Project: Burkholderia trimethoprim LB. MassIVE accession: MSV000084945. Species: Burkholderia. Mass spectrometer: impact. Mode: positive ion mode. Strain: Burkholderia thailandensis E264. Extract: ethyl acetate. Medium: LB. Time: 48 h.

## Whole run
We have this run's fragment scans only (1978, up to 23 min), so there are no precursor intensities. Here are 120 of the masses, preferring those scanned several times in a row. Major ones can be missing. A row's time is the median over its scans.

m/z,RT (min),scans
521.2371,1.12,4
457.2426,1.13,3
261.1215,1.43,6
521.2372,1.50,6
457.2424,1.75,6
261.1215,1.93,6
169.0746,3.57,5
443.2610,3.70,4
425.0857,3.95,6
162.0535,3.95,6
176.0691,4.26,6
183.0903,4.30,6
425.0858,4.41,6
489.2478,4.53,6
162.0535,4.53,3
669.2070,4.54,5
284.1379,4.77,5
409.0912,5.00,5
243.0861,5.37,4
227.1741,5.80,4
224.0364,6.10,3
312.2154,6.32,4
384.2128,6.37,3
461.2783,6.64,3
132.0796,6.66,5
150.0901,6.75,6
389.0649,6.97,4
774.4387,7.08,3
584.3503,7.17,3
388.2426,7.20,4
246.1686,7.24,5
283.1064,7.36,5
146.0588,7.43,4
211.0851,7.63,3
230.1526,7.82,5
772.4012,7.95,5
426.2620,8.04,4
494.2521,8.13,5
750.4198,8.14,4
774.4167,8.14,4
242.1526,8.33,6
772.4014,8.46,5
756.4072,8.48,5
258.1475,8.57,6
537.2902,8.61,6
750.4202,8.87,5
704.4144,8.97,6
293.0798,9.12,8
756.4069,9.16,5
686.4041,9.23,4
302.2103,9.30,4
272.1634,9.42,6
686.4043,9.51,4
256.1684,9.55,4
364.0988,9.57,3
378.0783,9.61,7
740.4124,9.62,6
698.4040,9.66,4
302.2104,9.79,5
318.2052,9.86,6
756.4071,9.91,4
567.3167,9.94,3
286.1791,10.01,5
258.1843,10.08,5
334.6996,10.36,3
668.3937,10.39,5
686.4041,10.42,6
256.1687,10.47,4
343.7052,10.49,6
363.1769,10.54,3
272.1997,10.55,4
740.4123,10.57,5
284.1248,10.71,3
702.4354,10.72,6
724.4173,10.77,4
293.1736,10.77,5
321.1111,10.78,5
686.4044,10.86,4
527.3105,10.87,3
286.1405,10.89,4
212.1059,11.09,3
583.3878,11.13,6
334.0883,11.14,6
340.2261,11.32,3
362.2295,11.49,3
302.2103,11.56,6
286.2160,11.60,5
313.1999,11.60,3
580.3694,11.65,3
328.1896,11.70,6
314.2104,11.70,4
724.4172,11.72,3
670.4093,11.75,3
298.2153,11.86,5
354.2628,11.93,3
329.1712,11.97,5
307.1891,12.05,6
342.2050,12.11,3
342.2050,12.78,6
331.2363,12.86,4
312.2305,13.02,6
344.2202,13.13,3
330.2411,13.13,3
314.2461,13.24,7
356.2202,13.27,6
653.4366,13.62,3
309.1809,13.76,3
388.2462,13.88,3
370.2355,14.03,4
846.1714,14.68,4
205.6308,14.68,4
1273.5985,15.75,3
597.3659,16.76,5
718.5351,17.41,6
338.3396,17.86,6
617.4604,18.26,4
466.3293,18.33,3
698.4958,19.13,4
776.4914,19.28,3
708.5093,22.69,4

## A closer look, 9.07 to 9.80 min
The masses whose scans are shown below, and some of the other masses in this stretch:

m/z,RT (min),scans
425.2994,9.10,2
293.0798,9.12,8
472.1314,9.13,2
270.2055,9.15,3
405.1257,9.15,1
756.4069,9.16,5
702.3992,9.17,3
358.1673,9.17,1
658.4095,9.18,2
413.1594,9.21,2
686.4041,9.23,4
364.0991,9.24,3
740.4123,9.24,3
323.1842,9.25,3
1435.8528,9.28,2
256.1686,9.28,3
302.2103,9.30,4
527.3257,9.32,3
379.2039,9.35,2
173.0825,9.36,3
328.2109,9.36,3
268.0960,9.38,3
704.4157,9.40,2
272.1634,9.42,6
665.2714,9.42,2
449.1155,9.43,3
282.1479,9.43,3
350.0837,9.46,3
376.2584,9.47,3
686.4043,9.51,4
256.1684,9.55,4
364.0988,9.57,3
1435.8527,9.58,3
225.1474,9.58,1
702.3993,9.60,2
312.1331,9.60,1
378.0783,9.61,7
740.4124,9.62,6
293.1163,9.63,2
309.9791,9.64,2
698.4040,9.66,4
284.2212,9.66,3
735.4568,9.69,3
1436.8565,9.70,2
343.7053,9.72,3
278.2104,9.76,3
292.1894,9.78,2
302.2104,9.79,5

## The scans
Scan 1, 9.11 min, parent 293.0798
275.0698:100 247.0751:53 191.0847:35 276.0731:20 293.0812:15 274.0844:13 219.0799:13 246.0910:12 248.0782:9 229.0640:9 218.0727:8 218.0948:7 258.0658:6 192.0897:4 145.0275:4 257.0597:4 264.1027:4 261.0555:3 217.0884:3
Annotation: Likely formula C18H12O4 ([M+H]+, ion C18H13O4+). Confidence 0.98.
Peaks:
  145.0275 C9H5O2+ (loss of C9H8O2)
  191.0847 C15H11+ (loss of C3H2O4)
  219.0799 C16H11O+ (loss of C2H2O3)
  229.0640 C17H9O+ (loss of CH2O2 + H2O)
  247.0751 C17H11O2+ (loss of CH2O2)
  275.0698 C18H11O3+ (loss of H2O)
  293.0812 C18H13O4+ (precursor)
Possible structures for C18H12O4 [M+H]+ (probability):
  Polyporic acid, O=C1C(O)=C(c2ccccc2)C(=O)C(O)=C1c1ccccc1, p=0.24
  triphenylene-1,2,3,4-tetrol, Oc1c(O)c(O)c2c3ccccc3c3ccccc3c2c1O, p=0.06
  O=C1OC(O)c2cccc3ccc(-c4ccc(O)cc4)c1c23, p=0.04
  none of these, p=0.66

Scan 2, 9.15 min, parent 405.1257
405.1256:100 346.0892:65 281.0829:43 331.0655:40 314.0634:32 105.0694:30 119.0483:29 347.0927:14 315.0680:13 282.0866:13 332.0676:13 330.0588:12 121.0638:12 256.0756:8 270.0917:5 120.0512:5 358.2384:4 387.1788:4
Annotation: Tentative composition C23H21N2O3S+. Another ion of the same compound would help confirm this. Confidence 0.73.
Peaks:
  105.0694 C8H9+
  119.0483 C8H7O+
  121.0638 C8H9O+
  281.0829 C20H11NO+•
  314.0634 C20H12NOS+ (loss of C3H9NO2)
  330.0588 C20H12NO2S+ (loss of C3H9NO)
  331.0655 C20H13NO2S+•
  346.0892 C21H16NO2S+ (loss of C2H5NO)
  405.1256 C23H21N2O3S+ (precursor)

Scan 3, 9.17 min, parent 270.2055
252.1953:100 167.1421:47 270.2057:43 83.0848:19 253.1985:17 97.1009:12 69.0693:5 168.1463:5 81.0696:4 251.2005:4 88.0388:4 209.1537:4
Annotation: Composition C15H28NO3+; not identified further. Confidence 0.98.
Peaks:
  69.0693 C5H9+
  83.0848 C6H11+ (loss of C9H17NO3)
  97.1009 C7H13+ (loss of C8H15NO3)
  167.1421 C11H19O+ (loss of C4H9NO2)
  252.1953 C15H26NO2+ (loss of H2O)
  270.2057 C15H28NO3+ (precursor)

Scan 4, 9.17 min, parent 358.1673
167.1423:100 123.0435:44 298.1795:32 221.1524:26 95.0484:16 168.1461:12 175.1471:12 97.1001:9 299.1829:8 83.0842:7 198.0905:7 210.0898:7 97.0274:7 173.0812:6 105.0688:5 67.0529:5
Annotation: By mass alone: 105.0688 C8H9+, 97.1001 C7H13+, 83.0842 C6H11+. Ranked ion formulas (unconfirmed): C17H28NO5S+, score 0.14.

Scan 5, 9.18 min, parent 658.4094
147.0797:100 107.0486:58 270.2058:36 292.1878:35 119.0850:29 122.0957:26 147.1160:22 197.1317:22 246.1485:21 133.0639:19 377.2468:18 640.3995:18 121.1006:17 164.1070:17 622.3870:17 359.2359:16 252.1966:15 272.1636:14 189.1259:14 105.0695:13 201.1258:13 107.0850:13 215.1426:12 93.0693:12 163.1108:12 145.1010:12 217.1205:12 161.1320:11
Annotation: Mass differences fit H2O to 640.3995, 2 H2O to 622.3870. By mass alone: 164.1070 C10H14NO+, 161.1320 C12H17+, 147.1160 C11H15+, 145.1010 C11H13+, 122.0957 C8H12N+, 121.1006 C9H13+, 119.0850 C9H11+, 107.0850 C8H11+, 105.0695 C8H9+, 93.0693 C7H9+. Ranked ion formulas (unconfirmed): C41H56NO6+, score 0.28.

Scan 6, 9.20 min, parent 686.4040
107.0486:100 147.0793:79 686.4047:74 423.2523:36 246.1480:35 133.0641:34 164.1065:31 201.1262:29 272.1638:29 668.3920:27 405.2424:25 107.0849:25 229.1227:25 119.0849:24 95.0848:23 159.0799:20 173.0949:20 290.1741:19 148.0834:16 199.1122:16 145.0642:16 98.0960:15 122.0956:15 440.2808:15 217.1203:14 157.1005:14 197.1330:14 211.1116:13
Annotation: Mass differences fit H2O to 668.3920. By mass alone: 157.1005 C12H13+, 122.0956 C8H12N+, 119.0849 C9H11+, 107.0849 C8H11+, 98.0960 C6H12N+, 95.0848 C7H11+.

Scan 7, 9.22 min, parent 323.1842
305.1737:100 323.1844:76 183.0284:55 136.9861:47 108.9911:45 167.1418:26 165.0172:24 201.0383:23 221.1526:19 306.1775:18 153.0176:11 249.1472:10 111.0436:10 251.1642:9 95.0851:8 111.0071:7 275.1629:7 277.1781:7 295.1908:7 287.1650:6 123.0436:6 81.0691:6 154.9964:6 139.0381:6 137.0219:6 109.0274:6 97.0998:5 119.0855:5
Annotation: Composition C18H27O5+; not identified further. Confidence 0.99.
Peaks:
  81.0691 C6H9+
  95.0851 C7H11+
  97.0998 C7H13+
  109.0274 C6H5O2+
  111.0071 C5H3O3+
  111.0436 C6H7O2+
  119.0855 C9H11+
  123.0436 C7H7O2+
  137.0219 C7H5O3+ (loss of C11H22O2)
  139.0381 C7H7O3+ (loss of C11H20O2)
  153.0176 C7H5O4+ (loss of C11H22O)
  165.0172 C8H5O4+ (loss of C10H22O)
  167.1418 C11H19O+ (loss of C7H8O4)
  183.0284 C8H7O5+ (loss of C10H20)
  221.1526 C14H21O2+ (loss of C4H6O3)
  249.1472 C15H21O3+ (loss of C3H6O2)
  251.1642 C15H23O3+ (loss of C3H4O2)
  275.1629 C17H23O3+ (loss of CH4O2)
  277.1781 C17H25O3+ (loss of CH2O2)
  295.1908 C17H27O4+ (loss of CO)
  305.1737 C18H25O4+ (loss of H2O)
  323.1844 C18H27O5+ (precursor)

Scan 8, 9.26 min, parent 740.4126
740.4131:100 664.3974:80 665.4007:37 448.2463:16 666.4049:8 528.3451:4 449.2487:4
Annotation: Ranked ion formulas (unconfirmed): C45H58NO8+, score 0.14.

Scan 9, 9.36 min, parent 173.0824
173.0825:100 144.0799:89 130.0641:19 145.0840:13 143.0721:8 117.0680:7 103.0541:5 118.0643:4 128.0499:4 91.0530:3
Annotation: By mass alone: 144.0799 C10H10N+, 130.0641 C9H8N+, 103.0541 C8H7+. Possible markers: 130.0641 (indole methylene).

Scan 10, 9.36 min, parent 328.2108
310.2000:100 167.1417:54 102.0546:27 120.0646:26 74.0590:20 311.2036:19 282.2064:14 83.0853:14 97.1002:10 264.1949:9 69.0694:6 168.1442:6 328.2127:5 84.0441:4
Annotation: Composition C17H30NO5+; not identified further. Confidence 0.95. Class: Carboxylic acids and derivatives.
Peaks:
  69.0694 C5H9+
  74.0590 C3H8NO+
  83.0853 C6H11+
  84.0441 C4H6NO+
  97.1002 C7H13+
  102.0546 C4H8NO2+
  120.0646 C4H10NO3+
  167.1417 C11H19O+ (loss of C6H11NO4)
  264.1949 C16H26NO2+ (loss of CH2O2 + H2O)
  282.2064 C16H28NO3+ (loss of CH2O2)
  310.2000 C17H28NO4+ (loss of H2O)
  328.2127 C17H30NO5+ (precursor)

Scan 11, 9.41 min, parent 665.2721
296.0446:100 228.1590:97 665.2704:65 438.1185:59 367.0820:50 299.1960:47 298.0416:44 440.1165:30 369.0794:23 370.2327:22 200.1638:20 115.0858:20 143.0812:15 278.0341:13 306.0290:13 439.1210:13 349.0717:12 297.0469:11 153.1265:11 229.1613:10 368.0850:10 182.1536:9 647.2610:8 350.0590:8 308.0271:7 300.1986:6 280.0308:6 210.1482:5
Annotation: Ranked ion formulas (unconfirmed): C28H45N2O16+, score 0.72. Assuming C28H45N2O16+: assigned product ions: 647.2610 C28H43N2O15+, 369.0794 C16H17O10+, 306.0290 C6H12NO13+, 299.1960 C15H27N2O4+, 278.0341 C5H12NO12+, 228.1590 C12H22NO3+, 210.1482 C12H20NO2+, 200.1638 C11H22NO2+, 182.1536 C11H20NO+, 153.1265 C10H17O+, 143.0812 C6H11N2O2+, 115.0858 C5H11N2O+.

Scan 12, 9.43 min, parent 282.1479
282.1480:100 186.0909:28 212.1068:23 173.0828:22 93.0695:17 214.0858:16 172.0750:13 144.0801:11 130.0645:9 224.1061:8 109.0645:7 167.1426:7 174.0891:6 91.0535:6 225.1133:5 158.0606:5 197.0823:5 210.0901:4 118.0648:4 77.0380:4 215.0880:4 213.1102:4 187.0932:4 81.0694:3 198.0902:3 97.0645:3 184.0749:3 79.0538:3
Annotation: Tentative composition C18H20NO2+. Confidence 0.75.
Peaks:
  77.0380 C6H5+
  79.0538 C6H7+
  81.0694 C6H9+
  91.0535 C7H7+ (loss of C11H13NO2)
  93.0695 C7H9+ (loss of C11H11NO2)
  97.0645 C6H9O+ (loss of C12H11NO)
  109.0645 C7H9O+ (loss of C11H11NO)
  118.0648 C8H8N+ (loss of C10H12O2)
  130.0645 C9H8N+ (loss of C9H12O2)
  144.0801 C10H10N+ (loss of C8H10O2)
  172.0750 C11H10NO+ (loss of C7H10O)
  173.0828 C11H11NO+•
  184.0749 C12H10NO+ (loss of C6H10O)
  186.0909 C12H12NO+ (loss of C6H8O)
  197.0823 C13H11NO+•
  198.0902 C13H12NO+ (loss of C5H8O)
  210.0901 C14H12NO+ (loss of C4H8O)
  212.1068 C14H14NO+ (loss of C4H6O)
  214.0858 C13H12NO2+ (loss of C5H8)
  224.1061 C15H14NO+ (loss of C3H6O)
  225.1133 C15H15NO+•
  282.1480 C18H20NO2+ (precursor)

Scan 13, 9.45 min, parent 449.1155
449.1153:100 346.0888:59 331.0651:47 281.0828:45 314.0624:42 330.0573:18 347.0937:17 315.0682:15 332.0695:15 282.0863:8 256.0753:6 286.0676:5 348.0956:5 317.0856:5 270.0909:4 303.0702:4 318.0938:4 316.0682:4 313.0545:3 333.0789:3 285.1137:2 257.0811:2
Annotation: Tentative composition C24H21N2O5S+. Confidence 0.70.
Peaks:
  256.0753 C18H10NO+ (loss of C6H11NO4S)
  270.0909 C19H12NO+ (loss of C5H9NO4S)
  314.0624 C20H12NOS+ (loss of C4H9NO4)
  318.0938 C20H16NOS+ (loss of C4H5NO4)
  330.0573 C20H12NO2S+ (loss of C4H9NO3)
  331.0651 C20H13NO2S+•
  333.0789 C17H17O5S+ (loss of C7H4N2)
  346.0888 C21H16NO2S+ (loss of C3H5NO3)
  449.1153 C24H21N2O5S+ (precursor)

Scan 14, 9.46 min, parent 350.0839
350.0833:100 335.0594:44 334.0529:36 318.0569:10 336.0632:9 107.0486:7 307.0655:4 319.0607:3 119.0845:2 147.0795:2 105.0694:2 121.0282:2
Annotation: Likely formula C20H15NO3S ([M+H]+, ion C20H16NO3S+). Confidence 0.72.
Peaks:
  105.0694 C8H9+
  107.0486 C7H7O+
  147.0795 C10H11O+
  318.0569 C19H12NO2S+ (loss of CH4O)
  334.0529 C19H12NO3S+ (loss of CH4)
  335.0594 C19H13NO3S+•
  350.0833 C20H16NO3S+ (precursor)

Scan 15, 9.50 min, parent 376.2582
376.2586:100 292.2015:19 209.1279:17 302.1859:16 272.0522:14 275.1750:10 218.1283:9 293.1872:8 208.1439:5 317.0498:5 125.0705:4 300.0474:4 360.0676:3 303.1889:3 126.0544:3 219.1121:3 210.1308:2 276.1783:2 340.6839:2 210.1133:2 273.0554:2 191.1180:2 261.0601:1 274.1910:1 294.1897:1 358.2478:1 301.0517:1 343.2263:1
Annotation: Tentatively CC(C)(C)C(=O)Nc1cc(NC(=O)C(C)(C)C)cc(NC(=O)C(C)(C)C)c1 (C21H33N3O3, [M+H]+). Confidence 0.54. Class: Benzene and substituted derivatives.
Peaks:
  125.0705 C6H9N2O+
  126.0544 C6H8NO2+
  191.1180 C11H15N2O+ (loss of C10H19NO2)
  208.1439 C11H18N3O+ (loss of C10H16O2)
  209.1279 C11H17N2O2+ (loss of C10H17NO)
  218.1283 C12H16N3O+ (loss of C9H18O2)
  219.1121 C12H15N2O2+ (loss of C9H19NO)
  275.1750 C16H23N2O2+ (loss of C5H11NO)
  376.2586 C21H34N3O3+ (precursor)
Possible structures for C21H33N3O3 [M+H]+ (probability):
  CC(C)(C)C(=O)Nc1cc(NC(=O)C(C)(C)C)cc(NC(=O)C(C)(C)C)c1, p=0.54
  none of these, p=0.46

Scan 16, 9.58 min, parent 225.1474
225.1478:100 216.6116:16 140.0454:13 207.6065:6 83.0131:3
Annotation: Likely formula C13H20O3 ([M+H]+, ion C13H21O3+).

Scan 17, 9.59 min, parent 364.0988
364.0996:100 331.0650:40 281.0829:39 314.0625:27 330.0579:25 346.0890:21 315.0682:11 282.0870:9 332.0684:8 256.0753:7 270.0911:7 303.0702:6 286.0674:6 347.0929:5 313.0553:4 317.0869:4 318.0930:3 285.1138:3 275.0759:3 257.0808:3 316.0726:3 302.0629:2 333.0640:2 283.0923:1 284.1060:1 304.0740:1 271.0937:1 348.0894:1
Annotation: Likely formula C21H17NO3S ([M+H]+, ion C21H18NO3S+). Confidence 0.78.
Peaks:
  256.0753 C18H10NO+ (loss of C3H8O2S)
  281.0829 C20H11NO+•
  286.0674 C19H12NS+ (loss of C2H6O3)
  302.0629 C19H12NOS+ (loss of C2H6O2)
  303.0702 C19H13NOS+•
  313.0553 C20H11NOS+•
  314.0625 C20H12NOS+
  318.0930 C20H16NOS+ (loss of CH2O2)
  330.0579 C20H12NO2S+
  331.0650 C20H13NO2S+•
  346.0890 C21H16NO2S+ (loss of H2O)
  364.0996 C21H18NO3S+ (precursor)

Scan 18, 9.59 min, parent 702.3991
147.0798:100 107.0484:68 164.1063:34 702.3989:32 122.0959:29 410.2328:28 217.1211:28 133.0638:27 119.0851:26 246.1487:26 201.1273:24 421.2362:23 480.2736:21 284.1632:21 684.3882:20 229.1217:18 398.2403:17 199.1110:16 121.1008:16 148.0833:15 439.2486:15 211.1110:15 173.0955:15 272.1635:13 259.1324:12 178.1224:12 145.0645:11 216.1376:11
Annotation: Mass differences fit H2O to 684.3882. By mass alone: 122.0959 C8H12N+, 121.1008 C9H13+, 119.0851 C9H11+. Ranked ion formulas (unconfirmed): C42H56NO8+, score 0.40.

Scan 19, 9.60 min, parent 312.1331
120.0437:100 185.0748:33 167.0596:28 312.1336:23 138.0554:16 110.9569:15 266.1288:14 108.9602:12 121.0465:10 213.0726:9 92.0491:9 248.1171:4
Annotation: Likely formula C17H17N3O3 ([M+H]+, ion C17H18N3O3+). Confidence 0.71. Class: Benzene and substituted derivatives.
Peaks:
  92.0491 C6H6N+
  120.0437 C7H6NO+ (loss of C10H12N2O2)
  167.0596 C11H7N2+ (loss of C6H11NO3)
  248.1171 C16H14N3+ (loss of CH2O2 + H2O)
  266.1288 C16H16N3O+ (loss of CH2O2)
  312.1336 C17H18N3O3+ (precursor)

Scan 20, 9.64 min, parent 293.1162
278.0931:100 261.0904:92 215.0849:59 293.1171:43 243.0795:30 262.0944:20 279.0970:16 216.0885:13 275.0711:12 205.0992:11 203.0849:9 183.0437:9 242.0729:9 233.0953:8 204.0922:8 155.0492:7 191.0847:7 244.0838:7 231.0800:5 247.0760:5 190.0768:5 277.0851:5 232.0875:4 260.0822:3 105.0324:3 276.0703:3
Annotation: Likely formula C19H16O3 ([M+H]+, ion C19H17O3+). Confidence 1.00. Class: Benzene and substituted derivatives.
Peaks:
  155.0492 C11H7O+ (loss of C8H10O2)
  183.0437 C12H7O2+ (loss of C7H10O)
  191.0847 C15H11+ (loss of C4H6O3)
  203.0849 C16H11+ (loss of C3H6O3)
  205.0992 C16H13+ (loss of C3H4O3)
  215.0849 C17H11+ (loss of C2H6O3)
  231.0800 C17H11O+ (loss of C2H6O2)
  233.0953 C17H13O+ (loss of C2H4O2)
  243.0795 C18H11O+
  261.0904 C18H13O2+ (loss of CH4O)
  277.0851 C18H13O3+ (loss of CH4)
  278.0931 C18H14O3+•
  293.1171 C19H17O3+ (precursor)

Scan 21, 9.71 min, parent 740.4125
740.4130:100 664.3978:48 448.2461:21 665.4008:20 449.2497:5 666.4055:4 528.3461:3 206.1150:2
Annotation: Ranked ion formulas (unconfirmed): C45H58NO8+, score 0.16; C36H63NNaO13+, score 0.09.

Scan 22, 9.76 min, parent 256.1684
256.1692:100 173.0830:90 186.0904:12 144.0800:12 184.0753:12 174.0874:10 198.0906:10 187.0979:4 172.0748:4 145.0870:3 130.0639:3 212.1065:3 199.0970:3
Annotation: Putatively 2-(2-Heptenyl)-3-methyl-4-quinolinol (C17H21NO, [M+H]+): c1(CC=CCCCC)[nH]c2ccccc2c(=O)c1C. Class: Organoheterocyclic compounds / Quinolines and derivatives.
Peaks:
  130.0639 C9H8N+ (loss of C8H14O)
  144.0800 C10H10N+ (loss of C7H12O)
  172.0748 C11H10NO+ from *Cc1[nH]c2ccccc2c(=O)c1C
  173.0830 C11H11NO+•
  184.0753 C12H10NO+ (loss of C5H12)
  186.0904 C12H12NO+ (loss of C5H10)
  198.0906 C13H12NO+ from *C=CCc1[nH]c2ccccc2c(=O)c1C
  212.1065 C14H14NO+ (loss of C3H8)
  256.1692 C17H22NO+ (precursor)

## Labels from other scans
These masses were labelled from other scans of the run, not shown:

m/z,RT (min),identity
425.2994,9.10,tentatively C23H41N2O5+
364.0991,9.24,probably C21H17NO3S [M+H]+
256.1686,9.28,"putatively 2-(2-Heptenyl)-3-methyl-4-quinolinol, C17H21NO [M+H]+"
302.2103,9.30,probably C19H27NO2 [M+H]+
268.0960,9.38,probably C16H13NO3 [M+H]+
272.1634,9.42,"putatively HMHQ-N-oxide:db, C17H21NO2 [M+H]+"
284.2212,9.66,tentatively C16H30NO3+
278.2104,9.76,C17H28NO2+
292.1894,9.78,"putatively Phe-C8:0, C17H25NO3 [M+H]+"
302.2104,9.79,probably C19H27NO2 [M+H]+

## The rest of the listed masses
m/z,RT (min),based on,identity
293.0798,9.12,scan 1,probably C18H12O4 [M+H]+
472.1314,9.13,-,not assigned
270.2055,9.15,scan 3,C15H28NO3+
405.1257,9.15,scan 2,tentatively C23H21N2O3S+
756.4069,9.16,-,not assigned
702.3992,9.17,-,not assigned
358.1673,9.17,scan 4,not assigned
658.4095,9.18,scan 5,not assigned
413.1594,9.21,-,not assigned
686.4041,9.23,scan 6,not assigned
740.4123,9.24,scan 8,not assigned
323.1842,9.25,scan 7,C18H27O5+
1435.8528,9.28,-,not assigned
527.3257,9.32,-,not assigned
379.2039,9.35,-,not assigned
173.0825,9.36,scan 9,not assigned
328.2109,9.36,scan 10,C17H30NO5+
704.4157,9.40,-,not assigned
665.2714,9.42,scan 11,not assigned
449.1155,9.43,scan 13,tentatively C24H21N2O5S+
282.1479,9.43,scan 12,tentatively C18H20NO2+
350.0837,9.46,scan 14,probably C20H15NO3S [M+H]+
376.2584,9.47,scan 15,"tentatively CC(C)(C)C(=O)Nc1cc(NC(=O)C(C)(C)C)cc(NC(=O)C(C)(C)C)c1, C21H33N3O3 [M+H]+, usually a lab contaminant"
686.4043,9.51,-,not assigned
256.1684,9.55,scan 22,"putatively 2-(2-Heptenyl)-3-methyl-4-quinolinol, C17H21NO [M+H]+"
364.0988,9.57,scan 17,probably C21H17NO3S [M+H]+
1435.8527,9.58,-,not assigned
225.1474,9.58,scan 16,probably C13H20O3 [M+H]+
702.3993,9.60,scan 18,not assigned
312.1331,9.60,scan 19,probably C17H17N3O3 [M+H]+
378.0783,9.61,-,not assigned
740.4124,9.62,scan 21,not assigned
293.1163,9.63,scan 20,probably C19H16O3 [M+H]+
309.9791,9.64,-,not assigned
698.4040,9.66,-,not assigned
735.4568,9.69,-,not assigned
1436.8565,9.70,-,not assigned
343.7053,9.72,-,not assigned